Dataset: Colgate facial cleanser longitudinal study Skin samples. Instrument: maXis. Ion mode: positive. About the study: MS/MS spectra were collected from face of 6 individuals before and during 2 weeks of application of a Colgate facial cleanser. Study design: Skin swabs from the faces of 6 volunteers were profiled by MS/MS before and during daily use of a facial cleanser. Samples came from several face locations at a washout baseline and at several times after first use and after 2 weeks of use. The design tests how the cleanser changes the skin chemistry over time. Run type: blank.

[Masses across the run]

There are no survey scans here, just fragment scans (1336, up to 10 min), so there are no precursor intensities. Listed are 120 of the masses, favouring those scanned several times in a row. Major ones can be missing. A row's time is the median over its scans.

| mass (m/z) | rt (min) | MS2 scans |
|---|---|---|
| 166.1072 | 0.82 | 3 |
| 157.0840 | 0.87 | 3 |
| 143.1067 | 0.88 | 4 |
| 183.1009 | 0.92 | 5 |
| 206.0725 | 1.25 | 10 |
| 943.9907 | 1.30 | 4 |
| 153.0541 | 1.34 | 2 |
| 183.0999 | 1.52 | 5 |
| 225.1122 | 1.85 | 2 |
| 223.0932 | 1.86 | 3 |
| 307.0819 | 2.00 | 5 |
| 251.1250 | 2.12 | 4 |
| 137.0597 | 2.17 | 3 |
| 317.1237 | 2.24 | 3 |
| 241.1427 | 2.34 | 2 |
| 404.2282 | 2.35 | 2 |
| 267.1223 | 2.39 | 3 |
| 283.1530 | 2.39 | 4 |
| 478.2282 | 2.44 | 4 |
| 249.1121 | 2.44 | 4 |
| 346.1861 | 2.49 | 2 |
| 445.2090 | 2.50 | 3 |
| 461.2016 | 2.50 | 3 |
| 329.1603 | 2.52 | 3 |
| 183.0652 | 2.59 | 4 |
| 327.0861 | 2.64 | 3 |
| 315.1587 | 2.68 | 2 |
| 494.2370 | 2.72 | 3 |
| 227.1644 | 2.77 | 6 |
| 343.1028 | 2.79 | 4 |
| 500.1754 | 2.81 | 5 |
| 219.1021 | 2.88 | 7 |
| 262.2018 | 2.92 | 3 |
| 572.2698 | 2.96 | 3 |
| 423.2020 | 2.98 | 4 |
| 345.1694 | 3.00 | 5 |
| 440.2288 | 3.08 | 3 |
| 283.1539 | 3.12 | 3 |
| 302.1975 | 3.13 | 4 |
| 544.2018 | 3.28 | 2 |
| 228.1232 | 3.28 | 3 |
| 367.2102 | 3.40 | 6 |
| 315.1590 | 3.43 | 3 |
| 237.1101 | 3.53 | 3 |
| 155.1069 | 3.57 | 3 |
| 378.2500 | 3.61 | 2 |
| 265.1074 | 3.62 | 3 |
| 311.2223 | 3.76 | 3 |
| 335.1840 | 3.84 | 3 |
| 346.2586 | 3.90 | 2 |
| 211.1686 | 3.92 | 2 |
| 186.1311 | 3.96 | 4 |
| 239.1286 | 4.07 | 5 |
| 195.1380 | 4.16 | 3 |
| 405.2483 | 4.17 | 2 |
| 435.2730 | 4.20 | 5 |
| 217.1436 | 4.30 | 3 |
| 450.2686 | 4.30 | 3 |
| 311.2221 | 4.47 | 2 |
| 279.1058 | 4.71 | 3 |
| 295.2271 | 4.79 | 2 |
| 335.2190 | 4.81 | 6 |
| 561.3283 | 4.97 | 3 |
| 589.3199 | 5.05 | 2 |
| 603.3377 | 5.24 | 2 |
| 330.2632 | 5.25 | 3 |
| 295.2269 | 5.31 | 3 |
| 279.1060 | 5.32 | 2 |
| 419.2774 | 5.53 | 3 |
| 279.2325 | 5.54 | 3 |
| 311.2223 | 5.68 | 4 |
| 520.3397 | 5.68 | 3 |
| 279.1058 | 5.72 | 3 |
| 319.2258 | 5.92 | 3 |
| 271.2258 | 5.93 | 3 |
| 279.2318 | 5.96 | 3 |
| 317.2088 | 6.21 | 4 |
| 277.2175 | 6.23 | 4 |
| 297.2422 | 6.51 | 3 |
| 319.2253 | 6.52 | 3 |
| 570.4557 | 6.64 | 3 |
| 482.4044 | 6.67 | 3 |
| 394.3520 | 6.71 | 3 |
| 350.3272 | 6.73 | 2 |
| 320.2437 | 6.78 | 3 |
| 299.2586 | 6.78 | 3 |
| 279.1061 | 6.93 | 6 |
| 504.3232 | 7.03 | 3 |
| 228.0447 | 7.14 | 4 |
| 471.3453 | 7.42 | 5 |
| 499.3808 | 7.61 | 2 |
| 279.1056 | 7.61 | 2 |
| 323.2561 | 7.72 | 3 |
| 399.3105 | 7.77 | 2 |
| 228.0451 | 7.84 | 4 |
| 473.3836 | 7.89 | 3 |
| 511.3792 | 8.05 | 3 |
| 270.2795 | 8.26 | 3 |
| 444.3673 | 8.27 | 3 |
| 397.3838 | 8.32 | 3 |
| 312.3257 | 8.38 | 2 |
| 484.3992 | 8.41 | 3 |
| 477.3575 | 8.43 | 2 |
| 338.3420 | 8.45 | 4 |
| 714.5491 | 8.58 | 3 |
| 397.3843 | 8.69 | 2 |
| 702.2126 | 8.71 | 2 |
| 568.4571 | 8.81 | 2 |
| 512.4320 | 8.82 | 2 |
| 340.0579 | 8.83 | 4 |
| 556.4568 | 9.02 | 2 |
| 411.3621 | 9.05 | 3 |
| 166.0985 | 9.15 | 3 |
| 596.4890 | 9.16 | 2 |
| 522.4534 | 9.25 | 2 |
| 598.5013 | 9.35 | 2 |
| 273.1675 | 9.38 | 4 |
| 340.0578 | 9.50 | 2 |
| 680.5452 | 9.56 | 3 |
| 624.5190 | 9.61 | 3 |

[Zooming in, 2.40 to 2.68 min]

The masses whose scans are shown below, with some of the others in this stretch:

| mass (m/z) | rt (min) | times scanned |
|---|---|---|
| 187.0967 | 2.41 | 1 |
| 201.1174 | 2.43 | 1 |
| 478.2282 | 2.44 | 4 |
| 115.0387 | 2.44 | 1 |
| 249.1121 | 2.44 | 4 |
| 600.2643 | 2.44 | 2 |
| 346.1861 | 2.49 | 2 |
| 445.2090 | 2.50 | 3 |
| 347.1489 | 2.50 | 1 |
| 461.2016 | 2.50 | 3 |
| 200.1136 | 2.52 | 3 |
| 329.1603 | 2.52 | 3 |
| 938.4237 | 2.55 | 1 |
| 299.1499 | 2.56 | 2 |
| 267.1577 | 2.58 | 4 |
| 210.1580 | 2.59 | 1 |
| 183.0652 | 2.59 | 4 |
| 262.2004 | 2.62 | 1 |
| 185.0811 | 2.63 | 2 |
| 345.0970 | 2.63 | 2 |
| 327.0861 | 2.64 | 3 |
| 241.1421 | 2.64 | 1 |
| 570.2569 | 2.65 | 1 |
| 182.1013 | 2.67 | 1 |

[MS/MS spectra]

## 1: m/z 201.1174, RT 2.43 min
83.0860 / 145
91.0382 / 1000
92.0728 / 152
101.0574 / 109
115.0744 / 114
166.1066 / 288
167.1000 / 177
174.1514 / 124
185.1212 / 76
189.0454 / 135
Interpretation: Fragments with one fitting formula: 83.0860 C6H11+.

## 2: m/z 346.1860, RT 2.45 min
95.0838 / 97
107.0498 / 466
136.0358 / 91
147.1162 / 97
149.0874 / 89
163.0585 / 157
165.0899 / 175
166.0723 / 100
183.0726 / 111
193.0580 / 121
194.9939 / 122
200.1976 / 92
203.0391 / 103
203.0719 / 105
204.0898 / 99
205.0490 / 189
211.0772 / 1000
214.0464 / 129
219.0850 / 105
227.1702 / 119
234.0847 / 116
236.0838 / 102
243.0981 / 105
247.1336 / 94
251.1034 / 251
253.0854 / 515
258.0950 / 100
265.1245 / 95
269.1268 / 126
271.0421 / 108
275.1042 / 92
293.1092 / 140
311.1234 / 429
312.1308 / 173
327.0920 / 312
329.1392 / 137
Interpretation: Ion formula probably C16H28NO7+. This ion alone may not settle the call. Some main peaks are unassigned, so the spectrum may be mixed.

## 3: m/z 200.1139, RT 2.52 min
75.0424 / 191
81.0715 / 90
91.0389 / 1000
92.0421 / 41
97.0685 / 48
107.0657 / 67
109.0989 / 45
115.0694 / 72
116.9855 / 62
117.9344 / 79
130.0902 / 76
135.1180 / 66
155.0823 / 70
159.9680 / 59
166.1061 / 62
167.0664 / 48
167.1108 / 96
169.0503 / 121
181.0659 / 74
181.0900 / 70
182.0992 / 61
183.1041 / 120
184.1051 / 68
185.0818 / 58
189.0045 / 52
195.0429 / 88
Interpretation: C6H18NO6+; most likely C6H14O6 as [M+NH4]+. No structure assigned. This scan alone may not settle the call. Confidence 0.91.
Fragment ions: 91.0389 = C3H7O3+

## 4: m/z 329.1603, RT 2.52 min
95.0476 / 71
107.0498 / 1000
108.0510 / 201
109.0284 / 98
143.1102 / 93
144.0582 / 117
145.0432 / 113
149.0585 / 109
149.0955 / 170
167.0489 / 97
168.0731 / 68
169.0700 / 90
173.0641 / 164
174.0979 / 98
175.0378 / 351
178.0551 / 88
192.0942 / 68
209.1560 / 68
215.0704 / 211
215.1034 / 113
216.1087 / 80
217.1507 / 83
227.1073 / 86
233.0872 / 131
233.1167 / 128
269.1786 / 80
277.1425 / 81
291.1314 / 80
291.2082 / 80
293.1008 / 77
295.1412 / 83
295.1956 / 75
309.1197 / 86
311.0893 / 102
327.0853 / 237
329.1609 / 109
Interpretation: C16H25O7+; most likely C16H24O7 as [M+H]+. No structure assigned. This scan alone may not settle the call. Confidence 0.80.
Fragment ions: 107.0498 = C7H7O+; 109.0284 = C6H5O2+; 149.0585 = C9H9O2+; 149.0955 = C10H13O+; 167.0489 = C12H7O+; 169.0700 = C5H13O6+; 175.0378 = C10H7O3+; 215.0704 = C13H11O3+; 227.1073 = C15H15O2+; 233.1167 = C14H17O3+; 329.1609 = C16H25O7+ precursor
Ranked candidates for C16H24O7 [M+H]+: 0.33 Rhododendrin, CC(CCc1ccc(O)cc1)OC1OC(CO)C(O)C(O)C1O; 0.10 CC(O)CCc1ccc(OC2OC(CO)C(O)C(O)C2O)cc1; 0.57 something else

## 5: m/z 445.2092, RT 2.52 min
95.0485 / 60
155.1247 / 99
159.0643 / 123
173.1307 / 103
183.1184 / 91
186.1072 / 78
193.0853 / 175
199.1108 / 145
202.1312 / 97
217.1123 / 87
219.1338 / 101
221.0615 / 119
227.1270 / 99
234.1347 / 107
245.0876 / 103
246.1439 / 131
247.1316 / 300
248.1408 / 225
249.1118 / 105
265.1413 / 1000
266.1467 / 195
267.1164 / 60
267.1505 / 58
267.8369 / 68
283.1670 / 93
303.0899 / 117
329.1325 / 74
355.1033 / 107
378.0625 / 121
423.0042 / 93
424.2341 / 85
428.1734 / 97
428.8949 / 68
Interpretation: C21H33O10+; most likely C21H32O10 as [M+H]+. No structure assigned. This scan alone may not settle the call. Confidence 0.76.
Fragment ions: 95.0485 = C6H7O+; 159.0643 = C7H11O4+; 193.0853 = C11H13O3+; 199.1108 = C14H15O+; 227.1270 = C12H19O4+; 245.0876 = C7H17O9+; 247.1316 = C15H19O3+; 249.1118 = C14H17O4+; 265.1413 = C15H21O4+; 283.1670 = C19H23O2+
Ranked candidates for C21H32O10 [M+H]+: 0.17 dihydrophaseic acid 4-O-glucoside, CC(C=CC1(O)C2(C)COC1(C)CC(OC1OC(CO)C(O)C(O)C1O)C2)=CC(=O)O; 0.83 something else

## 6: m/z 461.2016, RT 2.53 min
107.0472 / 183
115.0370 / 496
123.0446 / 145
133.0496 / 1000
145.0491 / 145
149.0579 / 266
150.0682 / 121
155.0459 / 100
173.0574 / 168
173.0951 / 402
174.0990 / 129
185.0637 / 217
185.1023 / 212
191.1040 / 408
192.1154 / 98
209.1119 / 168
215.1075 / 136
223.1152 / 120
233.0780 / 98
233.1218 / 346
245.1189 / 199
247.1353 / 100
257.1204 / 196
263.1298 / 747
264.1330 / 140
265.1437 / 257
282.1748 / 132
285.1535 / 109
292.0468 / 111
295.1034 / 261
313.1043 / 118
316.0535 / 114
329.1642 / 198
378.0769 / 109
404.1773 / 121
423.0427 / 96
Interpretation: Tentatively CC(CCc1ccc(O)cc1)OC1OC(COC2OCC(O)(CO)C2O)C(O)C(O)C1O or a related isomer (C21H32O11, [M+H]+).

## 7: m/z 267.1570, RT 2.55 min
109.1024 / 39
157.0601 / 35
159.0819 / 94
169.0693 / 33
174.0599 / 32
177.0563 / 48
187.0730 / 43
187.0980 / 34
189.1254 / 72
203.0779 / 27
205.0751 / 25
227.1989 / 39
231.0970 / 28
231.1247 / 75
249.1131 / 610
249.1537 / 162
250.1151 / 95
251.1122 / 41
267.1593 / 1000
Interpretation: Ion formula probably C15H23O4+. This scan alone may not settle the call.

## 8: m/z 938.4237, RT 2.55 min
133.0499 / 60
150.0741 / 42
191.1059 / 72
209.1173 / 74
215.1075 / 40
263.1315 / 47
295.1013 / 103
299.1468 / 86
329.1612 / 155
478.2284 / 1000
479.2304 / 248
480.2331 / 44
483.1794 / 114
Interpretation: Elutes with scan 6, and the two masses fit one molecule, C21H32O11, as [M+H]+ there and [2M+NH4]+ here. Tentatively CC(CCc1ccc(O)cc1)OC1OC(COC2OCC(O)(CO)C2O)C(O)C(O)C1O or a related isomer (C21H32O11, [2M+NH4]+). This ion alone may not settle the call. Confidence 0.52.
Fragment ions: 133.0499 = C5H9O4+; 191.1059 = C12H15O2+; 209.1173 = C12H17O3+; 215.1075 = C14H15O2+; 295.1013 = C11H19O9+; 299.1468 = C15H23O6+; 478.2284 = C21H36NO11+; 483.1794 = C30H27O6+

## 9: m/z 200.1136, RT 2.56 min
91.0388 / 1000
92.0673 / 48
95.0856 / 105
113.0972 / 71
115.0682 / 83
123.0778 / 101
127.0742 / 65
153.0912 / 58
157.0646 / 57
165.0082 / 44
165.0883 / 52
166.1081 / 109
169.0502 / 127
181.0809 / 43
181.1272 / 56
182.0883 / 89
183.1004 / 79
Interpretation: C6H18NO6+; most likely C6H14O6 as [M+NH4]+. No structure assigned. This scan alone may not settle the call. Confidence 0.90.
Fragment ions: 91.0388 = C3H7O3+

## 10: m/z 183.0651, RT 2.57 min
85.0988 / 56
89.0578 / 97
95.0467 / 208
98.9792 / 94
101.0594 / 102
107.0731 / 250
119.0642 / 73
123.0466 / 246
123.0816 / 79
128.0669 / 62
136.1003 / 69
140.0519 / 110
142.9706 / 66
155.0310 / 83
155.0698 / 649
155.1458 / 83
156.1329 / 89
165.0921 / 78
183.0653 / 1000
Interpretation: C9H11O4+; most likely C9H10O4 as [M+H]+. No structure assigned.

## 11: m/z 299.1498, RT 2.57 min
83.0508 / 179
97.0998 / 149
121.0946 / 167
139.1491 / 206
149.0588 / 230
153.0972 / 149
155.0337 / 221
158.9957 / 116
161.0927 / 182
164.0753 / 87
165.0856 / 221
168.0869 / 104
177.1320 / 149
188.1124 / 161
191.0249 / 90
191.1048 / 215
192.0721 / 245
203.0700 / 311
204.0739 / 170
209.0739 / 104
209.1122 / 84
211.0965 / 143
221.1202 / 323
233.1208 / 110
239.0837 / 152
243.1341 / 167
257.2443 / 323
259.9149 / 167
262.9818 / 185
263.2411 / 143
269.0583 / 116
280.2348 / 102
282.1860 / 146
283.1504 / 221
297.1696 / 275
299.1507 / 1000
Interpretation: Ion formula probably C15H23O6+. This scan alone may not settle the call. Some main peaks are unassigned, so the spectrum may be mixed.

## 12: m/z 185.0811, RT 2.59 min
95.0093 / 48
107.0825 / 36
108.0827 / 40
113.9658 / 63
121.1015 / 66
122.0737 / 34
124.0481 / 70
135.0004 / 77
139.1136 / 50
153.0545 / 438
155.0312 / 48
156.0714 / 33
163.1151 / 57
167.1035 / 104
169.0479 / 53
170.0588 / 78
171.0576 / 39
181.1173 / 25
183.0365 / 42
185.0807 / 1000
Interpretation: Ion formula C9H13O4+; adduct and structure open. This scan alone may not settle the call.

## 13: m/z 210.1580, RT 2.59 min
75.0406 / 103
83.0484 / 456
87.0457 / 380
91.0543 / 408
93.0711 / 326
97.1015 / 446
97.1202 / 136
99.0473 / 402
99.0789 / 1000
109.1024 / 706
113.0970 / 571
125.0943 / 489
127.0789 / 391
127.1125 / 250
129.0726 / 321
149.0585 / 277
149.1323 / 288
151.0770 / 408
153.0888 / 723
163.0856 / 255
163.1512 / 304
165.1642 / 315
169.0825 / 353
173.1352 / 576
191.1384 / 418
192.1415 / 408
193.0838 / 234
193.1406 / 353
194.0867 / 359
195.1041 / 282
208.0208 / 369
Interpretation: Fragments with one fitting formula: 127.1125 C8H15O+, 113.0970 C7H13O+, 97.1015 C7H13+.

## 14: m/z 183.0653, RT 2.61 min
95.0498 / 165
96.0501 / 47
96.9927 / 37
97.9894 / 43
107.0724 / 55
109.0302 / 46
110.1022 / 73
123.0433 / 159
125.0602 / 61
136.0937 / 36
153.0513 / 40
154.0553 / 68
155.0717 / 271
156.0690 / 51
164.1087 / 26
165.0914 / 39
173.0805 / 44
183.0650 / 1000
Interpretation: C9H11O4+; most likely C9H10O4 as [M+H]+. No structure assigned.

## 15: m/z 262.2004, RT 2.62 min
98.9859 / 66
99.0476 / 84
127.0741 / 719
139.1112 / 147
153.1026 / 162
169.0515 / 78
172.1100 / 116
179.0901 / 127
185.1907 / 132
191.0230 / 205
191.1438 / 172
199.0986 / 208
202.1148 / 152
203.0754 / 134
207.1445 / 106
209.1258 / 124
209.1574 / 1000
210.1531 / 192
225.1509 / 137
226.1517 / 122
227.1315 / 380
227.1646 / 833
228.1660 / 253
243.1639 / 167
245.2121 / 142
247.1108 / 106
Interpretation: Ion formula probably C13H28NO4+. Some main peaks are unassigned, so the spectrum may be mixed.

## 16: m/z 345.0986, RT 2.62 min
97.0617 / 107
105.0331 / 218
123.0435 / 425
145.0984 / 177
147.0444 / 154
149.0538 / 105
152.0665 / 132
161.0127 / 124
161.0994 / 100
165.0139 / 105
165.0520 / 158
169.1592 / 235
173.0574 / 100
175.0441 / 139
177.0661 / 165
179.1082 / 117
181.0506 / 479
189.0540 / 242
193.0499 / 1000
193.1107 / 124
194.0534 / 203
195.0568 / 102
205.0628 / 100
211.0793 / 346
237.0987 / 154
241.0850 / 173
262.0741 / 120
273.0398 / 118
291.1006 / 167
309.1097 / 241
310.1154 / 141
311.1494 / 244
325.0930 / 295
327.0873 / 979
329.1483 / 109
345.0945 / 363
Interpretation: Ion formula probably C18H17O7+. This ion alone may not settle the call.

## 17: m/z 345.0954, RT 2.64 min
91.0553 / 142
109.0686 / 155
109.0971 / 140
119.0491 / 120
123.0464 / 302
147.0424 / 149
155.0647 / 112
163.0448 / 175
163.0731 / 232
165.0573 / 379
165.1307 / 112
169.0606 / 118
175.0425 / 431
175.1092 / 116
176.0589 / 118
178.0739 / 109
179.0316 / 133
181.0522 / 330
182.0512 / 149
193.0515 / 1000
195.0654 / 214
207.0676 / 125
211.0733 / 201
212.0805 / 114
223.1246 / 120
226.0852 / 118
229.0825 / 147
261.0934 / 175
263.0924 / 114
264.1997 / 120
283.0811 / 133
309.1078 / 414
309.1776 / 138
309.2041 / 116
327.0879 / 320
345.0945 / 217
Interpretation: Ion formula probably C18H17O7+. This ion alone may not settle the call. Some main peaks are unassigned, so the spectrum may be mixed.

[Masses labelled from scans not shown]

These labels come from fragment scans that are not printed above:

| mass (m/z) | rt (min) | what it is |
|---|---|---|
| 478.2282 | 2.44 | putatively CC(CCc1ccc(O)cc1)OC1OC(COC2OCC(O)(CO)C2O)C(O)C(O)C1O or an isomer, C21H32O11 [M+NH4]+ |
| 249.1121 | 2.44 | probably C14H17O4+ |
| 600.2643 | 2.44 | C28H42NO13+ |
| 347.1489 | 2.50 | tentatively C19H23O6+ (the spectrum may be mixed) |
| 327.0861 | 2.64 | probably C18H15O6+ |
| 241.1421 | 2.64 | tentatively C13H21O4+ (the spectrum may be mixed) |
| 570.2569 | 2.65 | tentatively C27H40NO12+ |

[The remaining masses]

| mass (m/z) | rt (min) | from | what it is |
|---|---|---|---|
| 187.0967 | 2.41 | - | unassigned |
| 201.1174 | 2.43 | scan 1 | unassigned |
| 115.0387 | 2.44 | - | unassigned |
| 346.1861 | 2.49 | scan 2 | tentatively C16H28NO7+ (the spectrum may be mixed) |
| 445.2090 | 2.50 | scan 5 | probably C21H32O10 [M+H]+ |
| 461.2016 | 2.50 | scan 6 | tentatively CC(CCc1ccc(O)cc1)OC1OC(COC2OCC(O)(CO)C2O)C(O)C(O)C1O or an isomer, C21H32O11 [M+H]+ |
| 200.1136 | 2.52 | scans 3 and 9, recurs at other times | probably C6H14O6 [M+NH4]+ (perhaps background, or a peak's tail) |
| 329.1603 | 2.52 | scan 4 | probably C16H24O7 [M+H]+ |
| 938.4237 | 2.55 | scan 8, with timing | probably [2M+NH4]+ of the molecule that gives 461.2016 (C21H32O11) |
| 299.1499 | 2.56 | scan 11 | tentatively C15H23O6+ (the spectrum may be mixed) |
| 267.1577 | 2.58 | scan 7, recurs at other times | tentatively C15H23O4+ (perhaps background, or a peak's tail) |
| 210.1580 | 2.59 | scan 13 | unassigned |
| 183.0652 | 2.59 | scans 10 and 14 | probably C9H10O4 [M+H]+ |
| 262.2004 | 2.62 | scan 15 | tentatively C13H28NO4+ (the spectrum may be mixed) |
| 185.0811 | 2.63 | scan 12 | probably C9H13O4+ |
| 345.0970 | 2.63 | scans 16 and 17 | tentatively C18H17O7+ |
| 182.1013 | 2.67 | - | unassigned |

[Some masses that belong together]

- At 2.50 min, 2 masses probably come from one molecule, tentatively CC(CCc1ccc(O)cc1)OC1OC(COC2OCC(O)(CO)C2O)C(O)C(O)C1O or an isomer (C21H32O11): 461.2016 [M+H]+ and 938.4237 [2M+NH4]+.